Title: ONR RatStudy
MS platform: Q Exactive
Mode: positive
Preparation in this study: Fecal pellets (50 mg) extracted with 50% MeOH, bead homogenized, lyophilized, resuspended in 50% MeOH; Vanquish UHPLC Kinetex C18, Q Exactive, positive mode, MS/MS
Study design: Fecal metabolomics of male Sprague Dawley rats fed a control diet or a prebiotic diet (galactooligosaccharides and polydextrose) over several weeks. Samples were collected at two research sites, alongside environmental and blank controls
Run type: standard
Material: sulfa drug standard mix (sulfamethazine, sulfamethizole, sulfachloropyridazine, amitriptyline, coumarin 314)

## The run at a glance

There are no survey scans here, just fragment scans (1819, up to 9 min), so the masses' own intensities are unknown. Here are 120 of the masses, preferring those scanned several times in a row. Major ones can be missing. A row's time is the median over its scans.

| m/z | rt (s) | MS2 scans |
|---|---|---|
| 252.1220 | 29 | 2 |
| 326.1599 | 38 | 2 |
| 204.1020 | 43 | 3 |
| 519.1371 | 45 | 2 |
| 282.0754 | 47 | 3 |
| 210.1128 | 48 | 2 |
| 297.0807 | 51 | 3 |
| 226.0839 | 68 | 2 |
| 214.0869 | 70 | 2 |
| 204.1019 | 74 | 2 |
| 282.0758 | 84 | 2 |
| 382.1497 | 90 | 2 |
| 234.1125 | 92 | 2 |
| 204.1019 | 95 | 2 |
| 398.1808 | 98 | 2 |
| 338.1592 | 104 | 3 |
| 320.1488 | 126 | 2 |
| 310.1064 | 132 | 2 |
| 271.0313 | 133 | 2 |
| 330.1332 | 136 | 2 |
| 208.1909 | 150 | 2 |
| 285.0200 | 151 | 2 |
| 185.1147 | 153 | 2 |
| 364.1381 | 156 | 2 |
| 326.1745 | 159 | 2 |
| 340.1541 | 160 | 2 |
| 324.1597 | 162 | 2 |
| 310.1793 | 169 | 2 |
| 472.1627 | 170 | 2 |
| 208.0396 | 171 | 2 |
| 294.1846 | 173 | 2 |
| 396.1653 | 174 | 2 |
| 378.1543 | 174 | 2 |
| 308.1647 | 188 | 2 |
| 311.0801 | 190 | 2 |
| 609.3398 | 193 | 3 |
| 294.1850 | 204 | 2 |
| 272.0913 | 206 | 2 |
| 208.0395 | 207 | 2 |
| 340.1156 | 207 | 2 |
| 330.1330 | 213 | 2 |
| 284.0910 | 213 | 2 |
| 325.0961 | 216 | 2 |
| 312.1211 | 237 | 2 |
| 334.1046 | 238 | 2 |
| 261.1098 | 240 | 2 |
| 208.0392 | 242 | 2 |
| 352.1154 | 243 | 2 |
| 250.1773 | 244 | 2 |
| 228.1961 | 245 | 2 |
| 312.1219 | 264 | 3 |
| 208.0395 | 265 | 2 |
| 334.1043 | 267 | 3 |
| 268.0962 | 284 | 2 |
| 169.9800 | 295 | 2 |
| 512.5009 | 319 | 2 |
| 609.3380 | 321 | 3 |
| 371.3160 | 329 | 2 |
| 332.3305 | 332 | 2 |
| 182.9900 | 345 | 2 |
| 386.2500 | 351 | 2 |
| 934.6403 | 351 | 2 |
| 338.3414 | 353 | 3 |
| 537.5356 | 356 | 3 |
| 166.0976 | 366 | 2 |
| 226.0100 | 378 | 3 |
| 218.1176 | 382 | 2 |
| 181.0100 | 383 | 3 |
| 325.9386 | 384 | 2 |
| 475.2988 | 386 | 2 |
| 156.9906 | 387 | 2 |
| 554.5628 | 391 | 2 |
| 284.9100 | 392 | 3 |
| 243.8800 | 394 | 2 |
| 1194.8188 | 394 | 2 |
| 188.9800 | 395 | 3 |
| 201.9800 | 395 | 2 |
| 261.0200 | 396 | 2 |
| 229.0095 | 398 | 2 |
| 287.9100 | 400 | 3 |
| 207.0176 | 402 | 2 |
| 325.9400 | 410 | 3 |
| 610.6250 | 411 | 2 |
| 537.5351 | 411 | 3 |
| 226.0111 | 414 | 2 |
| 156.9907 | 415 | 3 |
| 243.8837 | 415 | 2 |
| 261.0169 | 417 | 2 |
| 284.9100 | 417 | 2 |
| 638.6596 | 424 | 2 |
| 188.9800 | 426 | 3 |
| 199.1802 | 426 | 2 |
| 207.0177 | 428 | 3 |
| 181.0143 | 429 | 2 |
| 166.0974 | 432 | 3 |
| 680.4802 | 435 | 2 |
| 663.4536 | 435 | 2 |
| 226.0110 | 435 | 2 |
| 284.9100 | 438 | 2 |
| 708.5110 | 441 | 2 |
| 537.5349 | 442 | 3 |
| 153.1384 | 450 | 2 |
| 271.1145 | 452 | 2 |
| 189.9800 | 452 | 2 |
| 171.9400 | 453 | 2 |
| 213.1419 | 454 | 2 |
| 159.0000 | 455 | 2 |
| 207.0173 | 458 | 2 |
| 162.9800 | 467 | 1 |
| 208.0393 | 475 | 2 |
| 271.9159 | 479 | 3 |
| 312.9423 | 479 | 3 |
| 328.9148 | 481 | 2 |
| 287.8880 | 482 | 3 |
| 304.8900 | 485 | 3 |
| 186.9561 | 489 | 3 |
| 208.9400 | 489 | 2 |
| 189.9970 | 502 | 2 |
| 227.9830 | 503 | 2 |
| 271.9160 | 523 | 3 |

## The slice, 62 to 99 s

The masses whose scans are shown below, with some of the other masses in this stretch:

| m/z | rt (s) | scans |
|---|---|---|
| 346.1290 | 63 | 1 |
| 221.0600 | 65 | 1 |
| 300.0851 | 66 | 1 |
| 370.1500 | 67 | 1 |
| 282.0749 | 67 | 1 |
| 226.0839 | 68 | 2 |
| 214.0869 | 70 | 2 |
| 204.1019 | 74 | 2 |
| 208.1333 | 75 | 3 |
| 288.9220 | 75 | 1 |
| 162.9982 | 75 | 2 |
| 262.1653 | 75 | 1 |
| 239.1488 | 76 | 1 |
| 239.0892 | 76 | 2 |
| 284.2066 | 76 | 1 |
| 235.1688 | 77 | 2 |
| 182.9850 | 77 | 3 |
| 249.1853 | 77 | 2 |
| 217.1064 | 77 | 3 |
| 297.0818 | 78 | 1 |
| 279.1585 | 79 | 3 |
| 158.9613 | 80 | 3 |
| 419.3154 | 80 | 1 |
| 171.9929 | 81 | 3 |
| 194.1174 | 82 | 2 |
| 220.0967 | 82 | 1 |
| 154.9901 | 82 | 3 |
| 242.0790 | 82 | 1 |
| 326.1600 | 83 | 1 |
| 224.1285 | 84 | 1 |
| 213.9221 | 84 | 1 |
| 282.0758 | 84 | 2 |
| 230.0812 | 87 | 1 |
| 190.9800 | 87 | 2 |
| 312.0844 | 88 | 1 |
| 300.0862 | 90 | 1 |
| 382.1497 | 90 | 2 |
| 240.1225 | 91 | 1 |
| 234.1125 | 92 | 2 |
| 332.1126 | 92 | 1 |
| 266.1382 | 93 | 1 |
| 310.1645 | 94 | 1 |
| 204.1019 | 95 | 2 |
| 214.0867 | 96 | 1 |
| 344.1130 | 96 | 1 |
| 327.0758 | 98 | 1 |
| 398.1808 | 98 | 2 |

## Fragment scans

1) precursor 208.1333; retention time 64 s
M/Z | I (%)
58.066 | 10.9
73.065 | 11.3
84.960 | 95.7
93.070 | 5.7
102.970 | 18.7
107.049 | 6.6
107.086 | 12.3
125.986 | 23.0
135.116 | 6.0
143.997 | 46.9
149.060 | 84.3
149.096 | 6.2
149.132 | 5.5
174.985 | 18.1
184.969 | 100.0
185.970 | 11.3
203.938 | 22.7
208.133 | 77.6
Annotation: Tentative composition C12H18NO2+. A better scan would help confirm this. Much of the strong signal is not assigned to this ion.

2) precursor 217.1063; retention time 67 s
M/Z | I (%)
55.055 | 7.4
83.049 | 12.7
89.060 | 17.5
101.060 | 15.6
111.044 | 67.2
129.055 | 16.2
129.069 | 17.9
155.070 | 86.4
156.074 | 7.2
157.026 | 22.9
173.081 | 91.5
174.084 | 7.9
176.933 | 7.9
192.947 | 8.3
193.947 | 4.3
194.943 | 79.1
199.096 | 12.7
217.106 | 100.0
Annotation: Tentatively Lactone G (AA-DEG), O=C1CCCCC(=O)OCCOCCO1 (C10H16O5, [M+H]+). A better scan would help confirm this.
Peak formulas, by exact mass: 217.106 C10H17O5+ (precursor); 199.096 C10H15O4+; 173.081 C8H13O4+; 155.070 C8H11O3+; 129.055 C6H9O3+; 111.044 C6H7O2+; 101.060 C5H9O2+; 89.060 C4H9O2+; 83.049 C5H7O+; 55.055 C4H7+
Chance of each structure for C10H16O5 [M+H]+: 67% Lactone G (AA-DEG), O=C1CCCCC(=O)OCCOCCO1; 33% other

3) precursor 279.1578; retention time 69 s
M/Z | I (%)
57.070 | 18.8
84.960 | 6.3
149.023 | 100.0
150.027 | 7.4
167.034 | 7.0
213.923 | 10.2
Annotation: Ion C16H23O4+, likely [M+H]+ of C16H22O4; structure open. A better scan would help confirm this.
Peak formulas, by exact mass: 167.034 C8H7O4+; 149.023 C8H5O3+; 57.070 C4H9+
Chance of each structure for C16H22O4 [M+H]+: 18% Octyl hydrogen phthalate, CCCCCCCCOC(=O)c1ccccc1C(=O)O; 7% Diisobutyl phthalate, CC(C)COC(=O)c1ccccc1C(=O)OCC(C)C; 4% Dibutyl phthalate, CCCCOC(=O)c1ccccc1C(=O)OCCCC; 71% other

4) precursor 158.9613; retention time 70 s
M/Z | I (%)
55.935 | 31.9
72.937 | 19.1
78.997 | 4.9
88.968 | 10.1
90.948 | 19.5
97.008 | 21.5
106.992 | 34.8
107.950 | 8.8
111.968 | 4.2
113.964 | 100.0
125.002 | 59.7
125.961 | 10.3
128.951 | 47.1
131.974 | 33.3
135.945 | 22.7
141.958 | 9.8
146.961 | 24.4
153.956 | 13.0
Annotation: Reads as salt cluster ion.

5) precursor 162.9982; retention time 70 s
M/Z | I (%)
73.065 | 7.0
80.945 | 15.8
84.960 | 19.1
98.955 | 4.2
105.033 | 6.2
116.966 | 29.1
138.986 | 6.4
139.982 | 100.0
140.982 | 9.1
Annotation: Reads as inorganic or metal-containing ion.

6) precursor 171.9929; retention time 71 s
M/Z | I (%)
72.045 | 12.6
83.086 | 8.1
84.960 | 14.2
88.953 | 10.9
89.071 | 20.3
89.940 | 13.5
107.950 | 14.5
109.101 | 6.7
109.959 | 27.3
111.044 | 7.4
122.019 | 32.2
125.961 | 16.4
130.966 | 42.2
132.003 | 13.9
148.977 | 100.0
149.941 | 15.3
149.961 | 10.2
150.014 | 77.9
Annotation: Reads as inorganic or metal-containing ion. A better scan would help confirm this.

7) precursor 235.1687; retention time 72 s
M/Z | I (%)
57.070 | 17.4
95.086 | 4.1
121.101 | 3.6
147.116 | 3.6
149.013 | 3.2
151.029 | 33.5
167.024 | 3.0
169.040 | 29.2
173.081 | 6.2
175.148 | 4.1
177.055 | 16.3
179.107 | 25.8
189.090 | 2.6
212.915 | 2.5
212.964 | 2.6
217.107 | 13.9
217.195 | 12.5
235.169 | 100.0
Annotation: Ion C15H23O2+, likely [M+H]+ of C15H22O2; structure open.

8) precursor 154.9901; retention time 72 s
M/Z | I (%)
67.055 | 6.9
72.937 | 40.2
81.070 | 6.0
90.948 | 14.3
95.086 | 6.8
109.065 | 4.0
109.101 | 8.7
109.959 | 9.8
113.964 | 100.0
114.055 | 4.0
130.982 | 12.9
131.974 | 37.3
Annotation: Reads as iron adduct ion (FeC4H7N2O+).

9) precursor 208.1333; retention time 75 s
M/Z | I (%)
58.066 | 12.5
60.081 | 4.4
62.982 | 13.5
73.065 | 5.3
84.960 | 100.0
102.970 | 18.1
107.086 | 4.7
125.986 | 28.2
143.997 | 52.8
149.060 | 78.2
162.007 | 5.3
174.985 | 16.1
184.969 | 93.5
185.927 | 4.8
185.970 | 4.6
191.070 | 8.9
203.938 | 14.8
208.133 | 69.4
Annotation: Tentative composition C12H18NO2+. A better scan would help confirm this. Much of the strong signal is not assigned to this ion.

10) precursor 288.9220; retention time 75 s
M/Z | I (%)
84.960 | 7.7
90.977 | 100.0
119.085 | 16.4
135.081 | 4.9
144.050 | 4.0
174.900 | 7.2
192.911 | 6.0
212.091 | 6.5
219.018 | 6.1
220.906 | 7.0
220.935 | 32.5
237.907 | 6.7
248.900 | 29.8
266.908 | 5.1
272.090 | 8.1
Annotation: Reads as inorganic or metal-containing ion.

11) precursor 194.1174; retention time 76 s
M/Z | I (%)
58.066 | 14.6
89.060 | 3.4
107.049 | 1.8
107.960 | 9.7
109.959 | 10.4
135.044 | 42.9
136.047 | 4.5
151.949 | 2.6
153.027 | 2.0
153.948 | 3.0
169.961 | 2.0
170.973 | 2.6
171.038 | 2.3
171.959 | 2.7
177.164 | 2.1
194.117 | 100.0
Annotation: Ion C11H16NO2+, likely [M+H]+ of C11H15NO2; structure open. Class: Benzene and substituted derivatives.
Peak formulas, by exact mass: 194.117 C11H16NO2+ (precursor); 135.044 C8H7O2+; 107.049 C7H7O+; 58.066 C3H8N+

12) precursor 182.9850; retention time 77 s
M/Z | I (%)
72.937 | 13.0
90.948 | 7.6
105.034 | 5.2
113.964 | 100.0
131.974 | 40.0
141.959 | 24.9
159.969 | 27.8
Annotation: Reads as inorganic or metal-containing ion.

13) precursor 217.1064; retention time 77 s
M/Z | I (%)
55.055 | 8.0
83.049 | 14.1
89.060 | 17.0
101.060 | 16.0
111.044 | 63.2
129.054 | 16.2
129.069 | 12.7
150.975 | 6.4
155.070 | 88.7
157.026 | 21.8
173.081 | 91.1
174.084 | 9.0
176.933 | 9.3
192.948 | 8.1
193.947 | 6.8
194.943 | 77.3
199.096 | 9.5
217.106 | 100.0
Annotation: Tentatively Lactone G (AA-DEG), O=C1CCCCC(=O)OCCOCCO1 (C10H16O5, [M+H]+). A better scan would help confirm this.
Peak formulas, by exact mass: 217.106 C10H17O5+ (precursor); 199.096 C10H15O4+; 173.081 C8H13O4+; 155.070 C8H11O3+; 129.054 C6H9O3+; 111.044 C6H7O2+; 101.060 C5H9O2+; 89.060 C4H9O2+; 83.049 C5H7O+; 55.055 C4H7+
Chance of each structure for C10H16O5 [M+H]+: 57% Lactone G (AA-DEG), O=C1CCCCC(=O)OCCOCCO1; 43% other

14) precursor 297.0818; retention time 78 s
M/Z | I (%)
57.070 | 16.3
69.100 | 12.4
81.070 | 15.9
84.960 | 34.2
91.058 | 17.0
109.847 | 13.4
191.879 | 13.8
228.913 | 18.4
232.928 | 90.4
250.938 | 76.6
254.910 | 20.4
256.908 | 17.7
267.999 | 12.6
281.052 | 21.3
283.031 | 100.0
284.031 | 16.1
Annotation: Low-mass fragments fit 81.070 C6H9+, 57.070 C4H9+.

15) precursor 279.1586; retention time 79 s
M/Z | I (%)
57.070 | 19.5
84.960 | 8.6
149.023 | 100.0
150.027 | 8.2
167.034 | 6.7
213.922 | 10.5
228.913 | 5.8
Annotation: Ion C16H23O4+, likely [M+H]+ of C16H22O4; structure open. Class: Benzene and substituted derivatives. A better scan would help confirm this.
Peak formulas, by exact mass: 167.034 C8H7O4+; 149.023 C8H5O3+; 57.070 C4H9+
Chance of each structure for C16H22O4 [M+H]+: 7% Octyl hydrogen phthalate, CCCCCCCCOC(=O)c1ccccc1C(=O)O; 5% Diisobutyl phthalate, CC(C)COC(=O)c1ccccc1C(=O)OCC(C)C; 3% Dibutyl phthalate, CCCCOC(=O)c1ccccc1C(=O)OCCCC; 85% other

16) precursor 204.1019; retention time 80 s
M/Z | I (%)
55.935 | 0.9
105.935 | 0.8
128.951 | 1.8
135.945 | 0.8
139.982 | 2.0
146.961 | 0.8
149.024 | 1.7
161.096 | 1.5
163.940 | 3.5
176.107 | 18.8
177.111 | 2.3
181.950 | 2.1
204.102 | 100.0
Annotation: Tentative composition C12H14NO2+.
Peak formulas, by exact mass: 204.102 C12H14NO2+ (precursor); 176.107 C11H14NO+; 161.096 C11H13O+

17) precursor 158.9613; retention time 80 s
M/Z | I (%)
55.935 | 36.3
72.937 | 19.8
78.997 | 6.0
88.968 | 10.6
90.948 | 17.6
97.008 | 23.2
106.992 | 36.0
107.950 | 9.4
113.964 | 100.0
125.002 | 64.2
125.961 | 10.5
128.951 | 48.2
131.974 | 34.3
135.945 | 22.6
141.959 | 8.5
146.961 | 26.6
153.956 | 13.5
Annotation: Reads as salt cluster ion.

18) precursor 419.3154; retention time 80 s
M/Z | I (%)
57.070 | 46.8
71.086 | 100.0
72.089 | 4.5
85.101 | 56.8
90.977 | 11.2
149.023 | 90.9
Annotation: Ion C26H43O4+, likely [M+H]+ of C26H42O4; structure open. Class: Benzene and substituted derivatives.
Peak formulas, by exact mass: 149.023 C8H5O3+; 85.101 C6H13+; 71.086 C5H11+; 57.070 C4H9+

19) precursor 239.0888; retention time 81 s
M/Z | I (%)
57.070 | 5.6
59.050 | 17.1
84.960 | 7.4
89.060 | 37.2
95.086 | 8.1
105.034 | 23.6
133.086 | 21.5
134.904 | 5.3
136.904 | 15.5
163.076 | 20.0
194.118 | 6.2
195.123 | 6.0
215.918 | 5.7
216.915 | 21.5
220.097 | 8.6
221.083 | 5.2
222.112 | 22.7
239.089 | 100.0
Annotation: Tentative composition C10H16NaO5+. The call may need more than this one scan.
Peak formulas, by exact mass: 239.089 C10H16NaO5+ (precursor); 163.076 C10H11O2+; 133.086 C6H13O3+; 105.034 C7H5O+; 95.086 C7H11+; 89.060 C4H9O2+; 59.050 C3H7O+; 57.070 C4H9+

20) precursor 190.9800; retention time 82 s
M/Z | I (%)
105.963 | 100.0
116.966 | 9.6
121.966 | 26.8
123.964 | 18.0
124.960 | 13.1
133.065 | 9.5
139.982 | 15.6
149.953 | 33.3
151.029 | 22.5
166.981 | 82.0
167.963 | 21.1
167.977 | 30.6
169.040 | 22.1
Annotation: Reads as inorganic or metal-containing ion.

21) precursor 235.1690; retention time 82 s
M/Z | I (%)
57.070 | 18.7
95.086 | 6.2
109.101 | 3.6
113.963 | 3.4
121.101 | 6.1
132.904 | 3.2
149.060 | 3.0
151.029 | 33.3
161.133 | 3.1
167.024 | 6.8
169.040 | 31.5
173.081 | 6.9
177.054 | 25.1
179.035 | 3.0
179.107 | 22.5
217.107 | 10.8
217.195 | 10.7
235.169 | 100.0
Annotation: Ion C15H23O2+, likely [M+H]+ of C15H22O2; structure open.

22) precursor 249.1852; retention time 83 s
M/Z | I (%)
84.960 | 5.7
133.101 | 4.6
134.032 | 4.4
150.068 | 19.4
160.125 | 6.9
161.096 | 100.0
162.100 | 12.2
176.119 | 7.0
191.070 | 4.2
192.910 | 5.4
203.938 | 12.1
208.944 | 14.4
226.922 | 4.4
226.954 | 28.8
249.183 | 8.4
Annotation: Ion C16H25O2+, likely [M+H]+ of C16H24O2; structure open.
Peak formulas, by exact mass: 249.183 C16H25O2+ (precursor); 161.096 C11H13O+; 133.101 C10H13+

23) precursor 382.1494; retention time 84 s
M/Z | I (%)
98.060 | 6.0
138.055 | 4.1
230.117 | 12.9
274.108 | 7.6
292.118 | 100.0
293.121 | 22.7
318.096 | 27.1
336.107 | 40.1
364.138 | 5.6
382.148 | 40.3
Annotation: Tentative composition C18H24NO8+.
Peak formulas, by exact mass: 382.148 C18H24NO8+ (precursor); 364.138 C18H22NO7+; 336.107 C16H18NO7+; 318.096 C16H16NO6+; 292.118 C15H18NO5+; 274.108 C15H16NO4+; 230.117 C14H16NO2+; 138.055 C7H8NO2+; 98.060 C5H8NO+

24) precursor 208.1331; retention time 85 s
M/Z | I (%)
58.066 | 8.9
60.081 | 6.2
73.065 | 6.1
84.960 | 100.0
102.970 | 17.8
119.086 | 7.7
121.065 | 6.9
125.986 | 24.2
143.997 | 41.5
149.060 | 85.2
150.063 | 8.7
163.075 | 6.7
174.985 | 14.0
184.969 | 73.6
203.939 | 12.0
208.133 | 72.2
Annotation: Tentative composition C12H18NO2+. A better scan would help confirm this. Much of the strong signal is not assigned to this ion.

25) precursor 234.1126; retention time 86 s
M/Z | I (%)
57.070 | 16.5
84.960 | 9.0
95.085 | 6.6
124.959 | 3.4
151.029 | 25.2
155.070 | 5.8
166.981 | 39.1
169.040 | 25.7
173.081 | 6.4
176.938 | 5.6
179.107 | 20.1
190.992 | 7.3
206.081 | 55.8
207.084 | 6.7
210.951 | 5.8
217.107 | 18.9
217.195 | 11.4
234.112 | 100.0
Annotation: Tentative composition C13H16NO3+.

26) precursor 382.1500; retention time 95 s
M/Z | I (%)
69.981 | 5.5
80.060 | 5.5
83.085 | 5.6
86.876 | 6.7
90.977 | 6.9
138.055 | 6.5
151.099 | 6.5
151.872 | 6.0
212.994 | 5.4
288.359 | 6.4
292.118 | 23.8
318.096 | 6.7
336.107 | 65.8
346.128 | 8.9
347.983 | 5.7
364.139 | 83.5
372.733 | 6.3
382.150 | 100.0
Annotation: Ion C18H24NO8+, likely [M+H]+ of C18H23NO8; structure open. A better scan would help confirm this.
Peak formulas, by exact mass: 382.150 C18H24NO8+ (precursor); 364.139 C18H22NO7+; 346.128 C18H20NO6+; 336.107 C16H18NO7+; 318.096 C16H16NO6+; 292.118 C15H18NO5+; 138.055 C7H8NO2+; 83.085 C6H11+

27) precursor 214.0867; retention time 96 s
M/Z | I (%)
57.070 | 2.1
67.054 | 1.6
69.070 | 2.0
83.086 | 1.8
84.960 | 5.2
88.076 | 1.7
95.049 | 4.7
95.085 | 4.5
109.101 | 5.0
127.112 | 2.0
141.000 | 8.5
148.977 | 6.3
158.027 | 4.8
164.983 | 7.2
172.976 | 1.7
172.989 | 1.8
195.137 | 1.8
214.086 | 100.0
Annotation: Reads as metal adduct ion.

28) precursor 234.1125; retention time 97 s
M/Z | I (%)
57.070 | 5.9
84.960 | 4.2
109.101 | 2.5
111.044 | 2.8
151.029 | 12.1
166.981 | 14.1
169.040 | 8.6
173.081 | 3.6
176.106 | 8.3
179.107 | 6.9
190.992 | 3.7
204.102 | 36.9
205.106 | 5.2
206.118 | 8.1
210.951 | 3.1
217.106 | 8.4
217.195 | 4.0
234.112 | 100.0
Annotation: Ion C13H16NO3+, likely [M+H]+ of C13H15NO3; structure open. A better scan would help confirm this.
Peak formulas, by exact mass: 234.112 C13H16NO3+ (precursor); 206.118 C12H16NO2+; 204.102 C12H14NO2+; 179.107 C11H15O2+; 176.106 C11H14NO+; 111.044 C6H7O2+; 109.101 C8H13+; 57.070 C4H9+

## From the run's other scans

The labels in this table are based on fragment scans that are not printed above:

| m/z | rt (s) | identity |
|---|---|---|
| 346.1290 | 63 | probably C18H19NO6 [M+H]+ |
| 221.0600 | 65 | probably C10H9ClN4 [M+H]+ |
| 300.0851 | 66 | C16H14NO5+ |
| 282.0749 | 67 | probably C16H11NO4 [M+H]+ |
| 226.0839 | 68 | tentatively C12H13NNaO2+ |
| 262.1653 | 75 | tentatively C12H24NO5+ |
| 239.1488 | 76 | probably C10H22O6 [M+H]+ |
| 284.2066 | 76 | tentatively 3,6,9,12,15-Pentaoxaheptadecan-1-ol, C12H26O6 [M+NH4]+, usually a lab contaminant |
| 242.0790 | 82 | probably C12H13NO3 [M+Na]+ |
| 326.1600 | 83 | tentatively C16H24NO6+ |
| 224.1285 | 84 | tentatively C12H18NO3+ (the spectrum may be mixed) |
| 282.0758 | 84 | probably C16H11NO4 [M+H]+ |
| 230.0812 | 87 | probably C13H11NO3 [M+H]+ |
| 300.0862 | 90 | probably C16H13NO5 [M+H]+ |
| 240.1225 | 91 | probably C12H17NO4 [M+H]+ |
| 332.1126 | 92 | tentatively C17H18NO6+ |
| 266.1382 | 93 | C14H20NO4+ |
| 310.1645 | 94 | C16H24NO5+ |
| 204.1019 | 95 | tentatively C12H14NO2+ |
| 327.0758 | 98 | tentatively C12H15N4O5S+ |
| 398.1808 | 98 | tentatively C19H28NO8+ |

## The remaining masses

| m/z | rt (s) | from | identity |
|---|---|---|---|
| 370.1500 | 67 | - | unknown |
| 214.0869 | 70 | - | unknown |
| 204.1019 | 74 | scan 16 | tentatively C12H14NO2+ |
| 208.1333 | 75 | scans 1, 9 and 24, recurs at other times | tentatively C12H18NO2+ (the spectrum may be mixed) (perhaps background, or a peak's tail) |
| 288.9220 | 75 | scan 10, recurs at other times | probably an inorganic or metal-containing ion (perhaps background, or a peak's tail) |
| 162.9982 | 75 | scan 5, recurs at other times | probably an inorganic or metal-containing ion (perhaps background, or a peak's tail) |
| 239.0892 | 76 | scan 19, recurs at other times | tentatively C10H16NaO5+ (perhaps background, or a peak's tail) |
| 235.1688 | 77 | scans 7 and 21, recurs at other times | probably C15H22O2 [M+H]+ (perhaps background, or a peak's tail) |
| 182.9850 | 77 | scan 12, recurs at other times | probably an inorganic or metal-containing ion (perhaps background, or a peak's tail) |
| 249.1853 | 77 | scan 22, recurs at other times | probably C16H24O2 [M+H]+ (perhaps background, or a peak's tail) |
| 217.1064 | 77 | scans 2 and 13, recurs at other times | tentatively Lactone G (AA-DEG), C10H16O5 [M+H]+, usually a lab contaminant (perhaps background, or a peak's tail) |
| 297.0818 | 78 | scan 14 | unknown |
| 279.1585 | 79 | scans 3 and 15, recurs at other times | probably C16H22O4 [M+H]+ (perhaps background, or a peak's tail) |
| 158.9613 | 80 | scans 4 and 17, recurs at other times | probably a salt cluster ion (perhaps background, or a peak's tail) |
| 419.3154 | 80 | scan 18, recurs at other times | probably C26H42O4 [M+H]+ (perhaps background, or a peak's tail) |
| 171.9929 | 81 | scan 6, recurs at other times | probably an inorganic or metal-containing ion (perhaps background, or a peak's tail) |
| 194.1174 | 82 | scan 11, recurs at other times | probably C11H15NO2 [M+H]+ (perhaps background, or a peak's tail) |
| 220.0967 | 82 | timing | probably [M+H]+ of the molecule that gives 242.0790 (C12H13NO3) |
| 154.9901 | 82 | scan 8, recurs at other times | probably an iron adduct ion (perhaps background, or a peak's tail) |
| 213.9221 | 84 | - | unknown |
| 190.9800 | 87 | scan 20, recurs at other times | probably an inorganic or metal-containing ion (perhaps background, or a peak's tail) |
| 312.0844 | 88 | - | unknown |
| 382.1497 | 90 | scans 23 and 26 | probably C18H23NO8 [M+H]+ |
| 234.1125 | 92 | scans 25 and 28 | probably C13H15NO3 [M+H]+ |
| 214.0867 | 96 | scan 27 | probably a metal adduct ion |
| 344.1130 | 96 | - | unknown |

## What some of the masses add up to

- At 82 s, 2 masses probably come from one molecule, C12H13NO3: 242.0790 [M+Na]+ and 220.0967 [M+H]+.